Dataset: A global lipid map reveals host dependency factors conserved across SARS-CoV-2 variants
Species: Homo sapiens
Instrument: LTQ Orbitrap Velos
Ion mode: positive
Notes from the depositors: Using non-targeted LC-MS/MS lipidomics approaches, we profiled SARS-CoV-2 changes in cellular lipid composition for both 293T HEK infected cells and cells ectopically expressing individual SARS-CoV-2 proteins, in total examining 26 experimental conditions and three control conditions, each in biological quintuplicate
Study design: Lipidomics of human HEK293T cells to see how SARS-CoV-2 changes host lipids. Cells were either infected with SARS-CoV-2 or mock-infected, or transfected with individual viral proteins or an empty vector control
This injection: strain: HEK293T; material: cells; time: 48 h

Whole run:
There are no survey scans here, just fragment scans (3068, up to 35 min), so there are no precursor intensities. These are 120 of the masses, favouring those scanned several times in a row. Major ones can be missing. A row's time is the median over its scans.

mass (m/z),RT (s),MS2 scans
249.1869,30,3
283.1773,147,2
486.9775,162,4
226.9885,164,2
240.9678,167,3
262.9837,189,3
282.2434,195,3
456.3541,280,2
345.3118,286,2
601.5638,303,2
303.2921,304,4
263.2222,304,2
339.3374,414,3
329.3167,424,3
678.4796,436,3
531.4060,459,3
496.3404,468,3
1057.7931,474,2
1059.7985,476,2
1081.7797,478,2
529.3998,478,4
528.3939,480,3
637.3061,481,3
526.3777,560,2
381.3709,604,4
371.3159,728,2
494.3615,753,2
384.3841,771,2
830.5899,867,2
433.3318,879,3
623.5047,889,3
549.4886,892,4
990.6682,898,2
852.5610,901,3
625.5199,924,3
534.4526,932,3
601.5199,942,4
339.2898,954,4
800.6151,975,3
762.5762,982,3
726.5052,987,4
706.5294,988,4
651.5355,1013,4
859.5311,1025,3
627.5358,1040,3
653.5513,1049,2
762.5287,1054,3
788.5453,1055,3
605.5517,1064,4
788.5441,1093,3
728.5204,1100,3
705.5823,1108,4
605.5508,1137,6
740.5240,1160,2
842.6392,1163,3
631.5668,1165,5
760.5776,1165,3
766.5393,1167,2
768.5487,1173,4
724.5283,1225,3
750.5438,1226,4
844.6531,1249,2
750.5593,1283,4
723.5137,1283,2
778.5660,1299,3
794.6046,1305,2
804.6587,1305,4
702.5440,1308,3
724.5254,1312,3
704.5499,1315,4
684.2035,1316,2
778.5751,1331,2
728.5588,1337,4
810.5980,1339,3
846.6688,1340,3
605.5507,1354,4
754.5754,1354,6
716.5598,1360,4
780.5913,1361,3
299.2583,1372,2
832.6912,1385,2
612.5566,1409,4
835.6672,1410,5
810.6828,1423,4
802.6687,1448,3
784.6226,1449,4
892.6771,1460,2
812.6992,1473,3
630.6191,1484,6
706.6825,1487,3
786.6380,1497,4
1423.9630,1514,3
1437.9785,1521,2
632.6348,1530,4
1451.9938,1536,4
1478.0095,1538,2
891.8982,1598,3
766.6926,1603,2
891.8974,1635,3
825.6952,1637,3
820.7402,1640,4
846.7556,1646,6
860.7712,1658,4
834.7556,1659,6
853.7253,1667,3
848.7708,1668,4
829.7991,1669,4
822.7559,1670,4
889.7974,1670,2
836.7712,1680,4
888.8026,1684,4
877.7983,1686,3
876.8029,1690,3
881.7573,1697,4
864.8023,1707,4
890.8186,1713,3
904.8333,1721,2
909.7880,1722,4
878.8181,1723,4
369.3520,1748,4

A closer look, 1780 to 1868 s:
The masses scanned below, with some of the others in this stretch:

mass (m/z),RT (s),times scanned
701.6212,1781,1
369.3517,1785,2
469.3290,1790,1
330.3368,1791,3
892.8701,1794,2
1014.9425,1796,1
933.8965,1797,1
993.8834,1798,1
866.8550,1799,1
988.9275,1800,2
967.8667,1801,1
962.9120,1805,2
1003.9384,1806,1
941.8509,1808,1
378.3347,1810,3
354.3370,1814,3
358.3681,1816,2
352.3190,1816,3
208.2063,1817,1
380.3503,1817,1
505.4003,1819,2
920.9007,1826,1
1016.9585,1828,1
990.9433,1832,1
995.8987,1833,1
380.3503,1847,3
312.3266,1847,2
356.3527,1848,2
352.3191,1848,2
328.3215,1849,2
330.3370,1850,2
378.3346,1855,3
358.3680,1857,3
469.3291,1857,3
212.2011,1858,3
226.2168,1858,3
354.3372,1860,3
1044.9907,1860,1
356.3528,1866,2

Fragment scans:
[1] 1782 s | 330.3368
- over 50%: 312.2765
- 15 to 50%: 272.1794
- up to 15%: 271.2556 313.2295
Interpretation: Tentative composition C20H44NO2+. Much of the strong signal is not assigned to this ion.

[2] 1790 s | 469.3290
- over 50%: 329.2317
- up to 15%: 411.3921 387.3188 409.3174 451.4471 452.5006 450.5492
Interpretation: Tentative composition C28H46NaO4+. This scan alone may not settle the call. Much of the strong signal is not assigned to this ion.

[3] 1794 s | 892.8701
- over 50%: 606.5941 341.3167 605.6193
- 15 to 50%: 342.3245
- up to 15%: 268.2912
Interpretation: Tentative composition C57H114NO5+.

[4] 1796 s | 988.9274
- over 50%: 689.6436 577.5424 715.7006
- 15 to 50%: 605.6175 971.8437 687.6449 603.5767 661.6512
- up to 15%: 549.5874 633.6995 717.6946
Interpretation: Ion formula C63H122NO6+; adduct and structure open.

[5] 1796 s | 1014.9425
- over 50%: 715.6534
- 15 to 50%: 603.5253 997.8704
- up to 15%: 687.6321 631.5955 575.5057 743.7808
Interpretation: Ion formula C65H124NO6+; adduct and structure open.

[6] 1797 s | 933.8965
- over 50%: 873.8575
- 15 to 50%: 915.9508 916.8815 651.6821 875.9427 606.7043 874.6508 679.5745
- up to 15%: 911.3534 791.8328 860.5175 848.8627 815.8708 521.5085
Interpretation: Tentative composition C59H117N2O5+. This ion alone may not settle the call.

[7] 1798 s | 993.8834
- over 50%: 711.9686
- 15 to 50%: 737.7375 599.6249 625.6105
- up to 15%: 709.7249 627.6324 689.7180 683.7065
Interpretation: Ion formula C63H118NaO6+; adduct and structure open. This scan alone may not settle the call.

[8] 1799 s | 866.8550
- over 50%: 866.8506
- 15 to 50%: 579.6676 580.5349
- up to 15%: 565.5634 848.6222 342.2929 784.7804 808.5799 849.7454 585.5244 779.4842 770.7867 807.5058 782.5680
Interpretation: Tentative composition C55H112NO5+. This scan alone may not settle the call.

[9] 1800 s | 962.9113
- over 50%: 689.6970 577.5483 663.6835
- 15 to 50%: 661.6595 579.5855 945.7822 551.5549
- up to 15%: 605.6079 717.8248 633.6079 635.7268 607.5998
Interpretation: Ion formula C61H120NO6+; adduct and structure open. This scan alone may not settle the call.

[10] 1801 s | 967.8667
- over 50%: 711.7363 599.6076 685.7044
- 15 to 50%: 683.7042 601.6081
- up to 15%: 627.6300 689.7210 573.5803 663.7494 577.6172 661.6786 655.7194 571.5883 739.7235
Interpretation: Tentative composition C61H116NaO6+.
Peak formulas, by exact mass:
- 683.7042: C46H92NaO+
- 627.6300: C40H83O4+

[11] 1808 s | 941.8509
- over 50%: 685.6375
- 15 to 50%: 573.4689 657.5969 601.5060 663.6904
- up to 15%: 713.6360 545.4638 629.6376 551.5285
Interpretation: Ion formula C59H114NaO6+; adduct and structure open. This scan alone may not settle the call.

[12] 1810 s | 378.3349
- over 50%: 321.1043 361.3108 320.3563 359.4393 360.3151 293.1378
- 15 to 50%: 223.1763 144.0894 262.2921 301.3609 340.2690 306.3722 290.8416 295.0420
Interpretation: Ion formula C22H45NNaO2+; adduct and structure open. This ion alone may not settle the call. Much of the strong signal is not assigned to this ion.

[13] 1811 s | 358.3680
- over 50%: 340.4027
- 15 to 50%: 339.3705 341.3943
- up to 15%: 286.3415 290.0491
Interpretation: Tentative composition C22H48NO2+. Much of the strong signal is not assigned to this ion.

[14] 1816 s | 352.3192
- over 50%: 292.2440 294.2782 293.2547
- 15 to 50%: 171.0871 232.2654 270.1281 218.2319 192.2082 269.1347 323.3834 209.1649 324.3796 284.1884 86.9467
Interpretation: Tentative composition C20H43NNaO2+. This ion alone may not settle the call. Much of the strong signal is not assigned to this ion.

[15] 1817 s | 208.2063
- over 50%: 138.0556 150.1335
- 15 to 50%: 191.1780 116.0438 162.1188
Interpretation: Ion formula C14H26N+; adduct and structure open. Much of the strong signal is not assigned to this ion.

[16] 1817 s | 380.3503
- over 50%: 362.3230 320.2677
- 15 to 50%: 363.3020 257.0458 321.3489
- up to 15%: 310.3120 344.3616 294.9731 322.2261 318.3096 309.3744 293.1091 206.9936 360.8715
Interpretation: Ion formula C22H47NNaO2+; adduct and structure open. This ion alone may not settle the call. Much of the strong signal is not assigned to this ion.

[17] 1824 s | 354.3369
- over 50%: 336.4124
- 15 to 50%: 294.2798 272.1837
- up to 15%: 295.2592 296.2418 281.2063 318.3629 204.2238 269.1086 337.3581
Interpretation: Tentative composition C22H44NO2+. Much of the strong signal is not assigned to this ion.

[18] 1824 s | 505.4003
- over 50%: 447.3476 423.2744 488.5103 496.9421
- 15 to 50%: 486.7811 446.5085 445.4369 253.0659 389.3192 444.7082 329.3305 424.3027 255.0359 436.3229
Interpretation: Tentative composition C30H53N2O4+. Much of the strong signal is not assigned to this ion.

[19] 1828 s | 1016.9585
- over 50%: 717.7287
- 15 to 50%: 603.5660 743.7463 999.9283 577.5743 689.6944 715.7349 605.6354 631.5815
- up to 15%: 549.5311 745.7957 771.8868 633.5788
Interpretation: Tentative composition C65H126NO6+.

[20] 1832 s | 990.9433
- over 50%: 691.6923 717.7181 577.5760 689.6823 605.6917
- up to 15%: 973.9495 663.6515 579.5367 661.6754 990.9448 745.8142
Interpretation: Tentative composition C63H124NO6+.

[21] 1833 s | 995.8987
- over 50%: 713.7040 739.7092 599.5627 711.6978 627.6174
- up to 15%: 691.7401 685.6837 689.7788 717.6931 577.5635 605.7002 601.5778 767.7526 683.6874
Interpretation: Tentative composition C65H119O6+. This scan alone may not settle the call.

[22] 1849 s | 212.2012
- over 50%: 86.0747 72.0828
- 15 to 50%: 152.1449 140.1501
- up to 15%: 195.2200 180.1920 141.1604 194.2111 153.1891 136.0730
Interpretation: Tentative composition C13H26NO+. Much of the strong signal is not assigned to this ion.

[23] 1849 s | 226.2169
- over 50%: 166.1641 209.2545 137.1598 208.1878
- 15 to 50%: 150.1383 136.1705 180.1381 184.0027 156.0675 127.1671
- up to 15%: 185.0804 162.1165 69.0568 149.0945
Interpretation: Tentative composition C14H28NO+. This scan alone may not settle the call. Much of the strong signal is not assigned to this ion.

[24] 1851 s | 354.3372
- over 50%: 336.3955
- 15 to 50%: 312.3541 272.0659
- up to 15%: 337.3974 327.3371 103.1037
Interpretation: Tentative composition C22H44NO2+. Much of the strong signal is not assigned to this ion.

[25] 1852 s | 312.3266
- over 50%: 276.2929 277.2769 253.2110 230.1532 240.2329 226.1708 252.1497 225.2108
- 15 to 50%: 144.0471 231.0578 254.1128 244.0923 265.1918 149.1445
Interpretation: Tentative composition C20H42NO+. This scan alone may not settle the call. Much of the strong signal is not assigned to this ion.

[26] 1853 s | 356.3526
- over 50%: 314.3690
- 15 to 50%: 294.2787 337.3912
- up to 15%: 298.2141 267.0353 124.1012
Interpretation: Ion formula C22H46NO2+; adduct and structure open. Much of the strong signal is not assigned to this ion.

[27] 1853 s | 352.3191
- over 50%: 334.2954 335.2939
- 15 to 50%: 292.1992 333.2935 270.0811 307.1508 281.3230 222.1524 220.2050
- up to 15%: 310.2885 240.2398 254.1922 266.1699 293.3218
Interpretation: Tentative composition C20H43NNaO2+. This ion alone may not settle the call. Much of the strong signal is not assigned to this ion.

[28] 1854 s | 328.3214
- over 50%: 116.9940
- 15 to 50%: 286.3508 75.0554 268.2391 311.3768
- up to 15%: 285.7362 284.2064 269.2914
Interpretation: Ion formula C20H42NO2+; adduct and structure open. Much of the strong signal is not assigned to this ion.

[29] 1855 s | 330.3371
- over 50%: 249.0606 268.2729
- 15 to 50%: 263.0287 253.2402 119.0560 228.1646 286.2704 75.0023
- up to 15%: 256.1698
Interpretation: Ion C20H44NO2+, likely [M+NH4]+ of C20H40O2; structure open. Much of the strong signal is not assigned to this ion.

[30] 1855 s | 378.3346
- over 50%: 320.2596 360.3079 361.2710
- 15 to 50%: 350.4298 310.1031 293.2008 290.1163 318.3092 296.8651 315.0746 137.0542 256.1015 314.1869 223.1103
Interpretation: Ion formula C22H45NNaO2+; adduct and structure open. This ion alone may not settle the call. Much of the strong signal is not assigned to this ion.

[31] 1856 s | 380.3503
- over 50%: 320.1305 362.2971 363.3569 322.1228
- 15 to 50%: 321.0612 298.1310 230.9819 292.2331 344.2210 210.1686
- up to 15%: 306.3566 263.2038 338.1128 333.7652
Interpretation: Ion formula C22H47NNaO2+; adduct and structure open. This ion alone may not settle the call. Much of the strong signal is not assigned to this ion.

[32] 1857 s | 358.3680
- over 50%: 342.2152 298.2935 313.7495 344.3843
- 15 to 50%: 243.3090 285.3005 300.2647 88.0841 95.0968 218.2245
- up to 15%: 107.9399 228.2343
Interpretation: Tentative composition C22H48NO2+. Much of the strong signal is not assigned to this ion.

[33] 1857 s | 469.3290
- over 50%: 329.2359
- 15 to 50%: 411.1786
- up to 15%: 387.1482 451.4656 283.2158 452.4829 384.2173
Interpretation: Tentative composition C28H46NaO4+. This scan alone may not settle the call. Much of the strong signal is not assigned to this ion.

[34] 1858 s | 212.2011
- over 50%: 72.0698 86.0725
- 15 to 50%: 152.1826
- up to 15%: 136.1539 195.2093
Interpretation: Ion formula C13H26NO+; adduct and structure open. Much of the strong signal is not assigned to this ion.

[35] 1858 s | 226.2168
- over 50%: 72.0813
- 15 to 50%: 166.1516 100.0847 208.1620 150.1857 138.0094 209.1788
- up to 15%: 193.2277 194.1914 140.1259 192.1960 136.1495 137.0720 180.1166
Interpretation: Tentative composition C14H28NO+. Much of the strong signal is not assigned to this ion.

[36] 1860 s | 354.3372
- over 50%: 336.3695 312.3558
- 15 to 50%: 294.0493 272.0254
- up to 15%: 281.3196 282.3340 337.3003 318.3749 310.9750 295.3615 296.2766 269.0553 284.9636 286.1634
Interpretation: Tentative composition C22H44NO2+. Much of the strong signal is not assigned to this ion.

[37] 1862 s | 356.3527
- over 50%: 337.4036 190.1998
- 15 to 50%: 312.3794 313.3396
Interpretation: Ion formula C22H46NO2+; adduct and structure open. Much of the strong signal is not assigned to this ion.

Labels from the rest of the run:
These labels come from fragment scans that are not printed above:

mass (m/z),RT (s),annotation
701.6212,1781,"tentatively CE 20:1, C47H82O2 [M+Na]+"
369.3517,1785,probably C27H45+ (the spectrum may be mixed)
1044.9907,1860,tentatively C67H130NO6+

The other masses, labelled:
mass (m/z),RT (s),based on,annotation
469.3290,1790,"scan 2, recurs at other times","tentatively C28H46NaO4+ (the spectrum may be mixed) (perhaps background, or a peak's tail)"
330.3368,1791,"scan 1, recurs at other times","tentatively C20H44NO2+ (the spectrum may be mixed) (perhaps background, or a peak's tail)"
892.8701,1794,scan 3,tentatively C57H114NO5+
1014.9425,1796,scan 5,probably C65H124NO6+
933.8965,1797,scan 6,tentatively C59H117N2O5+
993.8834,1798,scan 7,probably C63H118NaO6+
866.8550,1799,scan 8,tentatively C55H112NO5+
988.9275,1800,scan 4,probably C63H122NO6+
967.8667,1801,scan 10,tentatively C61H116NaO6+
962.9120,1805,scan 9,probably C61H120NO6+
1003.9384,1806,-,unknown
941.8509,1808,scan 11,probably C59H114NaO6+
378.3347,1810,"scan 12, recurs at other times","probably C22H45NNaO2+ (the spectrum may be mixed) (perhaps background, or a peak's tail)"
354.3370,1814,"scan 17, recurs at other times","tentatively C22H44NO2+ (the spectrum may be mixed) (perhaps background, or a peak's tail)"
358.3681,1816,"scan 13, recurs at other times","tentatively C22H48NO2+ (the spectrum may be mixed) (perhaps background, or a peak's tail)"
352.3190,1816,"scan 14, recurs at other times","tentatively C20H43NNaO2+ (the spectrum may be mixed) (perhaps background, or a peak's tail)"
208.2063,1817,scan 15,probably C14H26N+ (the spectrum may be mixed)
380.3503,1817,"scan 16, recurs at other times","probably C22H47NNaO2+ (the spectrum may be mixed) (perhaps background, or a peak's tail)"
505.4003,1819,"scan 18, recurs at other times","tentatively C30H53N2O4+ (the spectrum may be mixed) (perhaps background, or a peak's tail)"
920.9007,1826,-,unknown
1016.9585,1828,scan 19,tentatively C65H126NO6+
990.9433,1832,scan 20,tentatively C63H124NO6+
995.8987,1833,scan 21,tentatively C65H119O6+
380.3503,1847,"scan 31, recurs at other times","probably C22H47NNaO2+ (the spectrum may be mixed) (perhaps background, or a peak's tail)"
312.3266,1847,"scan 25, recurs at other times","tentatively C20H42NO+ (the spectrum may be mixed) (perhaps background, or a peak's tail)"
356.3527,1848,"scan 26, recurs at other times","probably C22H46NO2+ (the spectrum may be mixed) (perhaps background, or a peak's tail)"
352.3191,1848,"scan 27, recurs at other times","tentatively C20H43NNaO2+ (the spectrum may be mixed) (perhaps background, or a peak's tail)"
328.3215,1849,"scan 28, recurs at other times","probably C20H42NO2+ (the spectrum may be mixed) (perhaps background, or a peak's tail)"
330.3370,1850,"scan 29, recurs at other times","probably C20H40O2 [M+NH4]+ (the spectrum may be mixed) (perhaps background, or a peak's tail)"
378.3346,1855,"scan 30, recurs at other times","probably C22H45NNaO2+ (the spectrum may be mixed) (perhaps background, or a peak's tail)"
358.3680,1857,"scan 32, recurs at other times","tentatively C22H48NO2+ (the spectrum may be mixed) (perhaps background, or a peak's tail)"
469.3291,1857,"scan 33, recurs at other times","tentatively C28H46NaO4+ (the spectrum may be mixed) (perhaps background, or a peak's tail)"
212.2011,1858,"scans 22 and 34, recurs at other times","tentatively C13H26NO+ (the spectrum may be mixed) (perhaps background, or a peak's tail)"
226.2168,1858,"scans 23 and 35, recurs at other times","tentatively C14H28NO+ (the spectrum may be mixed) (perhaps background, or a peak's tail)"
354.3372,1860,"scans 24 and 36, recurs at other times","tentatively C22H44NO2+ (the spectrum may be mixed) (perhaps background, or a peak's tail)"
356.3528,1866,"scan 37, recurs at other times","probably C22H46NO2+ (the spectrum may be mixed) (perhaps background, or a peak's tail)"